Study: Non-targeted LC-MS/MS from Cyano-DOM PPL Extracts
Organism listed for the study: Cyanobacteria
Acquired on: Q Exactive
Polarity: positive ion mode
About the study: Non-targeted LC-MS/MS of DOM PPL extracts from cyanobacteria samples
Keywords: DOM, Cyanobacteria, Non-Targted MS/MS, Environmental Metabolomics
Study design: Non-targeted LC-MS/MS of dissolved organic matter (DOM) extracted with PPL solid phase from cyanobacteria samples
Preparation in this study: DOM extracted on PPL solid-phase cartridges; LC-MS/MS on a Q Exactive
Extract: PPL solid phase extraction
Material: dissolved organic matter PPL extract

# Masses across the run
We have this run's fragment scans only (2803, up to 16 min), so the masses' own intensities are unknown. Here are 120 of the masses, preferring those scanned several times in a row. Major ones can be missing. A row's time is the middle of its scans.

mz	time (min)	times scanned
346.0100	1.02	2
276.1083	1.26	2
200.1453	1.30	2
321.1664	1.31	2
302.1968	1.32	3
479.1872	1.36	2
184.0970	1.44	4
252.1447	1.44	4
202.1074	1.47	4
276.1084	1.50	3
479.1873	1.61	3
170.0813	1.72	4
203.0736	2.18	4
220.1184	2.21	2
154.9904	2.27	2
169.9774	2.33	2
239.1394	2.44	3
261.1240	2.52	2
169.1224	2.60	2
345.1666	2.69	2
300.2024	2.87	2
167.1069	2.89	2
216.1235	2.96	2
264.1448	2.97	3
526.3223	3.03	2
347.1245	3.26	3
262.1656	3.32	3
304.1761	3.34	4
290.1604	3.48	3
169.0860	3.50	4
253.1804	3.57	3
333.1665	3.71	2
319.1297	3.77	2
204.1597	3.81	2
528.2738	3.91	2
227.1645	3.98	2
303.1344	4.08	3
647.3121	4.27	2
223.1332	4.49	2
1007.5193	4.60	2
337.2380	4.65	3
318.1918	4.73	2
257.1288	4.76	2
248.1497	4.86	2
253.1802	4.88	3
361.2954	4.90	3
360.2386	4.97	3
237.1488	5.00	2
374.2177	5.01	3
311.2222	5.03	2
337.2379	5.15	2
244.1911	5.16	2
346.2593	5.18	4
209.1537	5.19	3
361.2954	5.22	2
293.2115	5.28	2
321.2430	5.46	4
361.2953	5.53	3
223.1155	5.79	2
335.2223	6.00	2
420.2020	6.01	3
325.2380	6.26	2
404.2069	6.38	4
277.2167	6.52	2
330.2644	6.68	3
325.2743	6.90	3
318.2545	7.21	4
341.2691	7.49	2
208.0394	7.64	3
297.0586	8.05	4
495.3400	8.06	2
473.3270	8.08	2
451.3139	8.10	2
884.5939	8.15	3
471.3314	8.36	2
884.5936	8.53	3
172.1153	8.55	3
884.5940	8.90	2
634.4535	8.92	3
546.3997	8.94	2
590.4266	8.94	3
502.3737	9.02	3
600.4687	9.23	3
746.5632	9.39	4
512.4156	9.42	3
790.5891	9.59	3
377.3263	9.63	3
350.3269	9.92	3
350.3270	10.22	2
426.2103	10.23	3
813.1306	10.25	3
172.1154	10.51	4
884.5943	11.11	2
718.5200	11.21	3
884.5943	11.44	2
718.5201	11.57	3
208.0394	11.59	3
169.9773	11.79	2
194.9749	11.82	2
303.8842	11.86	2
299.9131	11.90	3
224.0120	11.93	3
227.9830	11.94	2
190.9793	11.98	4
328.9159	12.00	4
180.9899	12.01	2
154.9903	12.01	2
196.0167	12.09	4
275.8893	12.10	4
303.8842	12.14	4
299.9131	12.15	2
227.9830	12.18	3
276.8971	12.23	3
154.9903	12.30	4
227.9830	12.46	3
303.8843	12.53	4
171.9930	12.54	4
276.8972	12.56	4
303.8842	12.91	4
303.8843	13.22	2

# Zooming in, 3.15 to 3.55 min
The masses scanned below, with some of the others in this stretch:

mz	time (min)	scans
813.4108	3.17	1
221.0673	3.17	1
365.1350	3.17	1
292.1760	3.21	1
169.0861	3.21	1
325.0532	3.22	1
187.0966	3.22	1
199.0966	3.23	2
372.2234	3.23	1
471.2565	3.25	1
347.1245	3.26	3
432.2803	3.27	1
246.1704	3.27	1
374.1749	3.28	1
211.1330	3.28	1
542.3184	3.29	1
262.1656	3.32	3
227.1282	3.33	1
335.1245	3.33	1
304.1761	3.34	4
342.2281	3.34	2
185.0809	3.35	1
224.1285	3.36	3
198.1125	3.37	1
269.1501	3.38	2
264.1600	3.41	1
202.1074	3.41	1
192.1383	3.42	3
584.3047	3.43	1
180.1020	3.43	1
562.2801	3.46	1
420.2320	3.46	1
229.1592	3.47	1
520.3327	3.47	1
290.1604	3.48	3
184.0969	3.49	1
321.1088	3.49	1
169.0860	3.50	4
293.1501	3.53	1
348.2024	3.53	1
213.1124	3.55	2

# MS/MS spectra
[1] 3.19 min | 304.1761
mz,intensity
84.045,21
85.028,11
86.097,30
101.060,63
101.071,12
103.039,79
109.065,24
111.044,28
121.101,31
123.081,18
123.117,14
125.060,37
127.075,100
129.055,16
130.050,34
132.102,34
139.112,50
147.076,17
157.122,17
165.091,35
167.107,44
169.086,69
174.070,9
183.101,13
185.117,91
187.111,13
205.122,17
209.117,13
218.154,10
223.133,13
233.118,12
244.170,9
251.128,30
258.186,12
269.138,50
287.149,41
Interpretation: The ion is C14H26NO6+. Estimated probability 1.00.
Peak formulas, by exact mass: m/z 85.028 C4H5O2+ | m/z 101.060 C5H9O2+ | m/z 103.039 C4H7O3+ | m/z 109.065 C7H9O+ (C7H17NO5 lost) | m/z 111.044 C6H7O2+ (C8H19NO4 lost) | m/z 121.101 C9H13+ (C5H13NO6 lost) | m/z 123.081 C8H11O+ (C6H15NO5 lost) | m/z 123.117 C9H15+ (C5H11NO6 lost) | m/z 125.060 C7H9O2+ (C7H17NO4 lost) | m/z 127.075 C7H11O2+ (C7H15NO4 lost) | m/z 129.055 C6H9O3+ (C8H17NO3 lost) | m/z 139.112 C9H15O+ (C5H11NO5 lost) | m/z 157.122 C9H17O2+ (C5H9NO4 lost) | m/z 165.091 C10H13O2+ | m/z 167.107 C10H15O2+ (C4H11NO4 lost) | m/z 169.086 C9H13O3+ (C5H13NO3 lost) | m/z 183.101 C10H15O3+ (C4H11NO3 lost) | m/z 185.117 C10H17O3+ (C4H9NO3 lost) | m/z 187.111 C13H15O+ | m/z 205.122 C13H17O2+ | m/z 209.117 C12H17O3+ | m/z 223.133 C13H19O3+ | m/z 233.118 C14H17O3+ | m/z 251.128 C14H19O4+ (2 H2O + NH3 lost) | m/z 269.138 C14H21O5+ (H2O + NH3 lost) | m/z 287.149 C14H23O6+ (NH3 lost)

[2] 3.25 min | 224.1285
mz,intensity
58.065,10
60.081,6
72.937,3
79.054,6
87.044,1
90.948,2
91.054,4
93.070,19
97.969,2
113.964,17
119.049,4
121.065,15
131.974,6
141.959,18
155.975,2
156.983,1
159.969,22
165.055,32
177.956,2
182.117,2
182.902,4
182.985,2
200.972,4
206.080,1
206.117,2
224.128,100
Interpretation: The ion is C12H18NO3+. Estimated probability 1.00.
Peak formulas, by exact mass: m/z 58.065 C3H8N+ (C9H10O3 lost) | m/z 60.081 C3H10N+ (C9H8O3 lost) | m/z 79.054 C6H7+ (C6H11NO3 lost) | m/z 87.044 C4H7O2+ (C8H11NO lost) | m/z 91.054 C7H7+ (C5H11NO3 lost) | m/z 93.070 C7H9+ (C5H9NO3 lost) | m/z 119.049 C8H7O+ (C4H11NO2 lost) | m/z 121.065 C8H9O+ (C4H9NO2 lost) | m/z 165.055 C9H9O3+ (C3H9N lost) | m/z 182.117 C10H16NO2+ (C2H2O lost) | m/z 206.117 C12H16NO2+ (H2O lost) | m/z 224.128 C12H18NO3+ precursor

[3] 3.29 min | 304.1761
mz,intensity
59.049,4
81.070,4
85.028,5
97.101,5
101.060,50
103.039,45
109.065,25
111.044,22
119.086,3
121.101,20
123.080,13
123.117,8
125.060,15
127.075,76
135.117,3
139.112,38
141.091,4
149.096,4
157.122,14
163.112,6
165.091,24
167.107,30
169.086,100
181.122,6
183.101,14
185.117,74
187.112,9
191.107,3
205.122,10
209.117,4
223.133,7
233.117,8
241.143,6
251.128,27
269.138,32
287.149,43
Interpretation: C14H26NO6+; most likely C14H22O6 as [M+NH4]+. No structure assigned. Estimated probability 0.99.
Peak formulas, by exact mass: m/z 85.028 C4H5O2+ | m/z 97.101 C7H13+ | m/z 101.060 C5H9O2+ | m/z 103.039 C4H7O3+ | m/z 109.065 C7H9O+ (C7H17NO5 lost) | m/z 111.044 C6H7O2+ (C8H19NO4 lost) | m/z 121.101 C9H13+ (C5H13NO6 lost) | m/z 123.080 C8H11O+ (C6H15NO5 lost) | m/z 123.117 C9H15+ (C5H11NO6 lost) | m/z 125.060 C7H9O2+ (C7H17NO4 lost) | m/z 127.075 C7H11O2+ (C7H15NO4 lost) | m/z 139.112 C9H15O+ (C5H11NO5 lost) | m/z 157.122 C9H17O2+ (C5H9NO4 lost) | m/z 163.112 C11H15O+ | m/z 165.091 C10H13O2+ | m/z 167.107 C10H15O2+ (C4H11NO4 lost) | m/z 169.086 C9H13O3+ (C5H13NO3 lost) | m/z 181.122 C11H17O2+ (C3H9NO4 lost) | m/z 183.101 C10H15O3+ (C4H11NO3 lost) | m/z 185.117 C10H17O3+ (C4H9NO3 lost) | m/z 187.112 C13H15O+ | m/z 205.122 C13H17O2+ | m/z 223.133 C13H19O3+ | m/z 233.117 C14H17O3+ | m/z 241.143 C13H21O4+ (CH5NO2 lost) | m/z 251.128 C14H19O4+ (2 H2O + NH3 lost) | m/z 269.138 C14H21O5+ (H2O + NH3 lost) | m/z 287.149 C14H23O6+ (NH3 lost)

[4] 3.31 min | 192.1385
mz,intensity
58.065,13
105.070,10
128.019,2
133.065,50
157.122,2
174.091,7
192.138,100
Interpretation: The ion is C12H18NO+. Estimated probability 0.91.
Peak formulas, by exact mass: m/z 58.065 C3H8N+ (C9H10O lost) | m/z 105.070 C8H9+ (C4H9NO lost) | m/z 133.065 C9H9O+ (C3H9N lost) | m/z 192.138 C12H18NO+ precursor

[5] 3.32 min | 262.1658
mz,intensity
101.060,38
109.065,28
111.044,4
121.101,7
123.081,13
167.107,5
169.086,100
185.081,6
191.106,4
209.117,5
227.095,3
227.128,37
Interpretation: C12H24NO5+; most likely C12H20O5 as [M+NH4]+. No structure assigned. Estimated probability 0.99.
Peak formulas, by exact mass: m/z 101.060 C5H9O2+ (C7H15NO3 lost) | m/z 109.065 C7H9O+ | m/z 121.101 C9H13+ | m/z 123.081 C8H11O+ | m/z 167.107 C10H15O2+ | m/z 169.086 C9H13O3+ | m/z 185.081 C9H13O4+ | m/z 209.117 C12H17O3+ (2 H2O + NH3 lost) | m/z 227.128 C12H19O4+ (H2O + NH3 lost)

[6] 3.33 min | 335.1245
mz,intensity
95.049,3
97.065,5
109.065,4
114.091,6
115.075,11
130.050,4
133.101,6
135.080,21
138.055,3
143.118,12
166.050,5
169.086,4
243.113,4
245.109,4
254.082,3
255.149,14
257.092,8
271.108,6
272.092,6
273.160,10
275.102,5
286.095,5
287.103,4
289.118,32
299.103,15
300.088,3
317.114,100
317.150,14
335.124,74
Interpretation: C16H19N2O6+; most likely C16H18N2O6 as [M+H]+. No structure assigned. Estimated probability 0.81.
Peak formulas, by exact mass: m/z 97.065 C6H9O+ | m/z 109.065 C7H9O+ | m/z 114.091 C6H12NO+ | m/z 115.075 C6H11O2+ | m/z 130.050 C5H8NO3+ | m/z 133.101 C10H13+ | m/z 135.080 C9H11O+ | m/z 166.050 C8H8NO3+ (C8H11NO3 lost) | m/z 243.113 C14H15N2O2+ (C2H4O4 lost) | m/z 257.092 C14H13N2O3+ (C2H6O3 lost) | m/z 271.108 C15H15N2O3+ (CH2O2 + H2O lost) | m/z 272.092 C15H14NO4+ (CH5NO2 lost) | m/z 275.102 C14H15N2O4+ (C2H4O2 lost) | m/z 287.103 C15H15N2O4+ (CH4O2 lost) | m/z 289.118 C15H17N2O4+ (CH2O2 lost) | m/z 299.103 C16H15N2O4+ (2 H2O lost) | m/z 317.114 C16H17N2O5+ (H2O lost) | m/z 335.124 C16H19N2O6+ precursor

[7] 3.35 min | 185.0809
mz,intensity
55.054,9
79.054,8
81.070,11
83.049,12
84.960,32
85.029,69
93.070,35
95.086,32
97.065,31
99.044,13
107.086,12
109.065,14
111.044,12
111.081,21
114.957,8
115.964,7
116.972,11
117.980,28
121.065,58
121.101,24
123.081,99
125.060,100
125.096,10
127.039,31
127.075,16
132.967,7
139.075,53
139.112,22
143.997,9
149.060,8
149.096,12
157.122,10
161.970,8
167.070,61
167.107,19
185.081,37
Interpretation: The ion is C9H13O4+. Estimated probability 0.98.
Peak formulas, by exact mass: m/z 55.054 C4H7+ (C5H6O4 lost) | m/z 79.054 C6H7+ (C3H6O4 lost) | m/z 81.070 C6H9+ (C3H4O4 lost) | m/z 83.049 C5H7O+ (C4H6O3 lost) | m/z 85.029 C4H5O2+ (C5H8O2 lost) | m/z 93.070 C7H9+ (C2H4O4 lost) | m/z 95.086 C7H11+ (C2H2O4 lost) | m/z 97.065 C6H9O+ (C3H4O3 lost) | m/z 99.044 C5H7O2+ (C4H6O2 lost) | m/z 107.086 C8H11+ (CH2O4 lost) | m/z 109.065 C7H9O+ (C2H4O3 lost) | m/z 111.044 C6H7O2+ (C3H6O2 lost) | m/z 111.081 C7H11O+ (C2H2O3 lost) | m/z 121.065 C8H9O+ (CH2O2 + H2O lost) | m/z 123.081 C8H11O+ (CH2O3 lost) | m/z 125.060 C7H9O2+ (C2H4O2 lost) | m/z 127.039 C6H7O3+ (C3H6O lost) | m/z 127.075 C7H11O2+ (C2H2O2 lost) | m/z 139.075 C8H11O2+ (CH2O2 lost) | m/z 149.060 C9H9O2+ (2 H2O lost) | m/z 167.070 C9H11O3+ (H2O lost) | m/z 185.081 C9H13O4+ precursor

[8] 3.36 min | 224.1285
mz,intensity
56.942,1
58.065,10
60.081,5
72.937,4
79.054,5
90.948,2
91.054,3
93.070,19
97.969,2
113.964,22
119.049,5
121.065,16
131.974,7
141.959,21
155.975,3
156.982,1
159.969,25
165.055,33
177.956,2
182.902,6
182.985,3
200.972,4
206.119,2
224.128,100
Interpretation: The ion is C12H18NO3+. Estimated probability 1.00.
Peak formulas, by exact mass: m/z 58.065 C3H8N+ (C9H10O3 lost) | m/z 60.081 C3H10N+ (C9H8O3 lost) | m/z 79.054 C6H7+ (C6H11NO3 lost) | m/z 91.054 C7H7+ (C5H11NO3 lost) | m/z 93.070 C7H9+ (C5H9NO3 lost) | m/z 119.049 C8H7O+ (C4H11NO2 lost) | m/z 121.065 C8H9O+ (C4H9NO2 lost) | m/z 165.055 C9H9O3+ (C3H9N lost) | m/z 224.128 C12H18NO3+ precursor

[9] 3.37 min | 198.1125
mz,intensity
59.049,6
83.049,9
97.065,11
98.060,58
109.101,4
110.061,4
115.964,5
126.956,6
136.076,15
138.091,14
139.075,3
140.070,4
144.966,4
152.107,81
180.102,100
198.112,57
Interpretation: C10H16NO3+; most likely C10H15NO3 as [M+H]+. No structure assigned. Estimated probability 0.80.
Peak formulas, by exact mass: m/z 59.049 C3H7O+ (C7H9NO2 lost) | m/z 83.049 C5H7O+ (C5H9NO2 lost) | m/z 97.065 C6H9O+ (C4H7NO2 lost) | m/z 98.060 C5H8NO+ (C5H8O2 lost) | m/z 110.061 C6H8NO+ (C4H8O2 lost) | m/z 136.076 C8H10NO+ (C2H6O2 lost) | m/z 138.091 C8H12NO+ (C2H4O2 lost) | m/z 152.107 C9H14NO+ (CH2O2 lost) | m/z 180.102 C10H14NO2+ (H2O lost) | m/z 198.112 C10H16NO3+ precursor

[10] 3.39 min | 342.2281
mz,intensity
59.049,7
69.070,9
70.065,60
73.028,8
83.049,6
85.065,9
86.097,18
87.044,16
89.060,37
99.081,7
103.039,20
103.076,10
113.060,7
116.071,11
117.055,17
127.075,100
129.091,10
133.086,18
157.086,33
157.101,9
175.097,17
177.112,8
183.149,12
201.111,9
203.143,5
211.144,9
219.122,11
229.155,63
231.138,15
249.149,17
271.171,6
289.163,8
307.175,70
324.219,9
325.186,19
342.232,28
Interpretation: The ion is C18H32NO5+. Estimated probability 0.93.
Peak formulas, by exact mass: m/z 59.049 C3H7O+ | m/z 69.070 C5H9+ | m/z 73.028 C3H5O2+ | m/z 83.049 C5H7O+ | m/z 85.065 C5H9O+ | m/z 87.044 C4H7O2+ | m/z 99.081 C6H11O+ | m/z 103.039 C4H7O3+ | m/z 103.076 C5H11O2+ | m/z 113.060 C6H9O2+ | m/z 117.055 C5H9O3+ | m/z 127.075 C7H11O2+ | m/z 129.091 C7H13O2+ | m/z 157.086 C8H13O3+ (C10H19NO2 lost) | m/z 157.101 C12H13+ | m/z 175.097 C8H15O4+ (C10H17NO lost) | m/z 219.122 C10H19O5+ (C8H13N lost) | m/z 231.138 C15H19O2+ | m/z 249.149 C15H21O3+

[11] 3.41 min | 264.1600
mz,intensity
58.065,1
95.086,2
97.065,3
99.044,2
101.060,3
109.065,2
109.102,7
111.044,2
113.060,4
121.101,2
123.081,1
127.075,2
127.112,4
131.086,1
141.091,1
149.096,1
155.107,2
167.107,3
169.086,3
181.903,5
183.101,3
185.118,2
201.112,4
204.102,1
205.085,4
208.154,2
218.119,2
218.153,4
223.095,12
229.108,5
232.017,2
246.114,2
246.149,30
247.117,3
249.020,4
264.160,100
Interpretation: The ion is C15H22NO3+. Estimated probability 0.99.
Peak formulas, by exact mass: m/z 58.065 C3H8N+ | m/z 95.086 C7H11+ (C8H11NO3 lost) | m/z 97.065 C6H9O+ (C9H13NO2 lost) | m/z 99.044 C5H7O2+ (C10H15NO lost) | m/z 101.060 C5H9O2+ (C10H13NO lost) | m/z 109.065 C7H9O+ (C8H13NO2 lost) | m/z 109.102 C8H13+ (C7H9NO3 lost) | m/z 111.044 C6H7O2+ (C9H15NO lost) | m/z 113.060 C6H9O2+ (C9H13NO lost) | m/z 121.101 C9H13+ (C6H9NO3 lost) | m/z 123.081 C8H11O+ (C7H11NO2 lost) | m/z 127.075 C7H11O2+ (C8H11NO lost) | m/z 127.112 C8H15O+ (C7H7NO2 lost) | m/z 131.086 C10H11+ (C5H11NO3 lost) | m/z 141.091 C8H13O2+ (C7H9NO lost) | m/z 149.096 C10H13O+ (C5H9NO2 lost) | m/z 155.107 C9H15O2+ (C6H7NO lost) | m/z 167.107 C10H15O2+ (C5H7NO lost) | m/z 169.086 C9H13O3+ (C6H9N lost) | m/z 183.101 C10H15O3+ (C5H7N lost) | m/z 185.118 C10H17O3+ (C5H5N lost) | m/z 204.102 C12H14NO2+ (C3H8O lost) | m/z 246.149 C15H20NO2+ (H2O lost) | m/z 264.160 C15H22NO3+ precursor

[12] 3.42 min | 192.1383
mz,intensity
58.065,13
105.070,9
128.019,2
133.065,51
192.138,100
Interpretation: The ion is C12H18NO+. Estimated probability 0.91.
Peak formulas, by exact mass: m/z 58.065 C3H8N+ (C9H10O lost) | m/z 105.070 C8H9+ (C4H9NO lost) | m/z 133.065 C9H9O+ (C3H9N lost) | m/z 192.138 C12H18NO+ precursor

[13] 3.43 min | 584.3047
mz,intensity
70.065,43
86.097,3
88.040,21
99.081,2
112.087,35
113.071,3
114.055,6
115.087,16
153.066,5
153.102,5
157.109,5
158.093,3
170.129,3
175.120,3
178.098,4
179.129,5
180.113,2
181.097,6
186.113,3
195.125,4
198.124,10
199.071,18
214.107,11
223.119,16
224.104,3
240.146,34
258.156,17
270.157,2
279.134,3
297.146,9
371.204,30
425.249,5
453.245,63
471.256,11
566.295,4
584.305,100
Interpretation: Fragments with one fitting formula: 157.109 C6H13N4O+, 153.102 C8H13N2O+, 153.066 C7H9N2O2+, 115.087 C5H11N2O+, 114.055 C5H8NO2+, 112.087 C5H10N3+, 88.040 C3H6NO2+, 70.065 C4H8N+. Often a marker: 70.065 (proline immonium); isomers are possible. Formula candidates: C25H42N7O9+, score 0.45.

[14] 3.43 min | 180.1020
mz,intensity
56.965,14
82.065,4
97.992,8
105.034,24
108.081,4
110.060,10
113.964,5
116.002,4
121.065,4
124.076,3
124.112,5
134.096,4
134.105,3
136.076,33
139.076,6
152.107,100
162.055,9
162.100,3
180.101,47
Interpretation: Comes out with scan 9, and the two masses fit one molecule, C10H15NO3, as [M+H]+ there and [M+H-H2O]+ here. That would make the ion C10H14NO2+.
Peak formulas, by exact mass: m/z 82.065 C5H8N+ (C5H6O2 lost) | m/z 105.034 C7H5O+ (C3H9NO lost) | m/z 108.081 C7H10N+ (C3H4O2 lost) | m/z 110.060 C6H8NO+ (C4H6O lost) | m/z 124.112 C8H14N+ (C2O2 lost) | m/z 134.096 C9H12N+ (CH2O2 lost) | m/z 136.076 C8H10NO+ (C2H4O lost) | m/z 139.076 C8H11O2+ (C2H3N lost) | m/z 152.107 C9H14NO+ (CO lost) | m/z 180.101 C10H14NO2+ precursor

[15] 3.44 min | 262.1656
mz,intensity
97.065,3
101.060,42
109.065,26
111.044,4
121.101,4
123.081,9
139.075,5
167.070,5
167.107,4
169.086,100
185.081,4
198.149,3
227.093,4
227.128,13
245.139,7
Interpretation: C12H24NO5+; most likely C12H20O5 as [M+NH4]+. No structure assigned. Estimated probability 0.96.
Peak formulas, by exact mass: m/z 101.060 C5H9O2+ (C7H15NO3 lost) | m/z 109.065 C7H9O+ | m/z 111.044 C6H7O2+ | m/z 123.081 C8H11O+ | m/z 139.075 C8H11O2+ | m/z 167.070 C9H11O3+ | m/z 169.086 C9H13O3+ | m/z 227.128 C12H19O4+ (H2O + NH3 lost) | m/z 245.139 C12H21O5+ (NH3 lost)

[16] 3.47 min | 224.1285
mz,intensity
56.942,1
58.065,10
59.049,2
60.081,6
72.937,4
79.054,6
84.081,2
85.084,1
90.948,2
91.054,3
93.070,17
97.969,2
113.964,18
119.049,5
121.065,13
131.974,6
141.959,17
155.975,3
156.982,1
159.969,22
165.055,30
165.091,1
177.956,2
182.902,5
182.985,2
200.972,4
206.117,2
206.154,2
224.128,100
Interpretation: The ion is C12H18NO3+. Estimated probability 1.00.
Peak formulas, by exact mass: m/z 58.065 C3H8N+ (C9H10O3 lost) | m/z 59.049 C3H7O+ (C9H11NO2 lost) | m/z 60.081 C3H10N+ (C9H8O3 lost) | m/z 79.054 C6H7+ (C6H11NO3 lost) | m/z 84.081 C5H10N+ (C7H8O3 lost) | m/z 91.054 C7H7+ (C5H11NO3 lost) | m/z 93.070 C7H9+ (C5H9NO3 lost) | m/z 119.049 C8H7O+ (C4H11NO2 lost) | m/z 121.065 C8H9O+ (C4H9NO2 lost) | m/z 165.055 C9H9O3+ (C3H9N lost) | m/z 165.091 C10H13O2+ (C2H5NO lost) | m/z 224.128 C12H18NO3+ precursor

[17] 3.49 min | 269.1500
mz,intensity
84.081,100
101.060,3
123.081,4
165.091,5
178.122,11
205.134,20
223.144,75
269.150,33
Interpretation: C13H21N2O4+; most likely C13H20N2O4 as [M+H]+. No structure assigned. Estimated probability 0.94.
Peak formulas, by exact mass: m/z 84.081 C5H10N+ (C8H11NO4 lost) | m/z 123.081 C8H11O+ (C5H10N2O3 lost) | m/z 165.091 C10H13O2+ (C3H8N2O2 lost) | m/z 178.122 C11H16NO+ (C2H5NO3 lost) | m/z 205.134 C12H17N2O+ (CH2O2 + H2O lost) | m/z 223.144 C12H19N2O2+ (CH2O2 lost) | m/z 269.150 C13H21N2O4+ precursor
Structure candidates for C13H20N2O4 [M+H]+, most likely first: C#CC1CCOC1C(=O)NCCCCC(N)C(=O)O: 10% | none of these: 90%

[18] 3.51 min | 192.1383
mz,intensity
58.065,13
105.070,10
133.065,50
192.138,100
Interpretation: The ion is C12H18NO+. Estimated probability 0.91.
Peak formulas, by exact mass: m/z 58.065 C3H8N+ (C9H10O lost) | m/z 105.070 C8H9+ (C4H9NO lost) | m/z 133.065 C9H9O+ (C3H9N lost) | m/z 192.138 C12H18NO+ precursor

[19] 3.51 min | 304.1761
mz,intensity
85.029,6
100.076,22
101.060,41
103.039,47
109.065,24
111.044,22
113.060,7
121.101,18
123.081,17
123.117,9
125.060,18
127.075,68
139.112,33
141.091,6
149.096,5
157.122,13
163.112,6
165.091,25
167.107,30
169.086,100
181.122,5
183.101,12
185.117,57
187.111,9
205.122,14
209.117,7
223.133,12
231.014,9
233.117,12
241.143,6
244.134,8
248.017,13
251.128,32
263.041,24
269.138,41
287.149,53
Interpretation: The ion is C14H26NO6+. Estimated probability 1.00.
Peak formulas, by exact mass: m/z 85.029 C4H5O2+ | m/z 101.060 C5H9O2+ | m/z 103.039 C4H7O3+ | m/z 109.065 C7H9O+ (C7H17NO5 lost) | m/z 111.044 C6H7O2+ (C8H19NO4 lost) | m/z 113.060 C6H9O2+ (C8H17NO4 lost) | m/z 121.101 C9H13+ (C5H13NO6 lost) | m/z 123.081 C8H11O+ (C6H15NO5 lost) | m/z 123.117 C9H15+ (C5H11NO6 lost) | m/z 125.060 C7H9O2+ (C7H17NO4 lost) | m/z 127.075 C7H11O2+ (C7H15NO4 lost) | m/z 139.112 C9H15O+ (C5H11NO5 lost) | m/z 141.091 C8H13O2+ (C6H13NO4 lost) | m/z 149.096 C10H13O+ | m/z 157.122 C9H17O2+ (C5H9NO4 lost) | m/z 163.112 C11H15O+ | m/z 165.091 C10H13O2+ | m/z 167.107 C10H15O2+ (C4H11NO4 lost) | m/z 169.086 C9H13O3+ (C5H13NO3 lost) | m/z 181.122 C11H17O2+ (C3H9NO4 lost) | m/z 183.101 C10H15O3+ (C4H11NO3 lost) | m/z 185.117 C10H17O3+ (C4H9NO3 lost) | m/z 187.111 C13H15O+ | m/z 205.122 C13H17O2+ | m/z 209.117 C12H17O3+ | m/z 223.133 C13H19O3+ | m/z 233.117 C14H17O3+ | m/z 241.143 C13H21O4+ (CH5NO2 lost) | m/z 251.128 C14H19O4+ (2 H2O + NH3 lost) | m/z 269.138 C14H21O5+ (H2O + NH3 lost) | m/z 287.149 C14H23O6+ (NH3 lost)

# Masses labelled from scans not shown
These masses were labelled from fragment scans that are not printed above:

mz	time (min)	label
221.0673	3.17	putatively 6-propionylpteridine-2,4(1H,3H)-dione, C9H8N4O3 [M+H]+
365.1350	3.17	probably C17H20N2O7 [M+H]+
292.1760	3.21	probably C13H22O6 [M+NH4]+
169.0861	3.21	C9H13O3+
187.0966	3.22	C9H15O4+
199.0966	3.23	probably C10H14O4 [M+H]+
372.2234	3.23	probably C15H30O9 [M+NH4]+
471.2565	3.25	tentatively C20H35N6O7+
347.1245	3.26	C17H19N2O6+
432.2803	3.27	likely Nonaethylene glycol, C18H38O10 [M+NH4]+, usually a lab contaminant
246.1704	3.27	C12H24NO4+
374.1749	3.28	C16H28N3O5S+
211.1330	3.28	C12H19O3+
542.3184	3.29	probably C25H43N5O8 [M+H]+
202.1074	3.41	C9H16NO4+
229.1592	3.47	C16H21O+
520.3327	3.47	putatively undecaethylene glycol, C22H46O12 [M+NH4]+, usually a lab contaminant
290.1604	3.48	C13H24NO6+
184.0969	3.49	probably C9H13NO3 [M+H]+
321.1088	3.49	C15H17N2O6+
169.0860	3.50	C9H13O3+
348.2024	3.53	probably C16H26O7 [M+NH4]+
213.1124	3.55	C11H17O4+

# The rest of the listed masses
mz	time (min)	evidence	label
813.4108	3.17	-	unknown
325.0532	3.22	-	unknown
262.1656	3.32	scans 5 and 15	probably C12H20O5 [M+NH4]+
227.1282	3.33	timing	probably [M+H-H2O]+ of the molecule that gives 262.1656 (C12H20O5)
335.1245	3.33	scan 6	probably C16H18N2O6 [M+H]+
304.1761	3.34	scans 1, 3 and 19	probably C14H22O6 [M+NH4]+
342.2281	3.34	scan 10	C18H32NO5+
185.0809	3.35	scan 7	C9H13O4+
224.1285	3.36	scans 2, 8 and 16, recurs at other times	C12H18NO3+ (perhaps background, or a peak's tail)
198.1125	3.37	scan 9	probably C10H15NO3 [M+H]+
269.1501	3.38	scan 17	probably C13H20N2O4 [M+H]+
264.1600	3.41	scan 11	C15H22NO3+
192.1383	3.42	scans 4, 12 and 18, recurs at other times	C12H18NO+ (perhaps background, or a peak's tail)
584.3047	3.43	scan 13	unknown
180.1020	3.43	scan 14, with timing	probably [M+H-H2O]+ of the molecule that gives 198.1125 (C10H15NO3)
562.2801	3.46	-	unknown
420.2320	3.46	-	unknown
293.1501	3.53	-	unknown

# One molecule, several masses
- At 3.32 min, 2 masses probably come from one molecule, C12H20O5: 262.1656 [M+NH4]+ and 227.1282 [M+H-H2O]+.
- At 3.37 min, 2 masses probably come from one molecule, C10H15NO3: 198.1125 [M+H]+ and 180.1020 [M+H-H2O]+.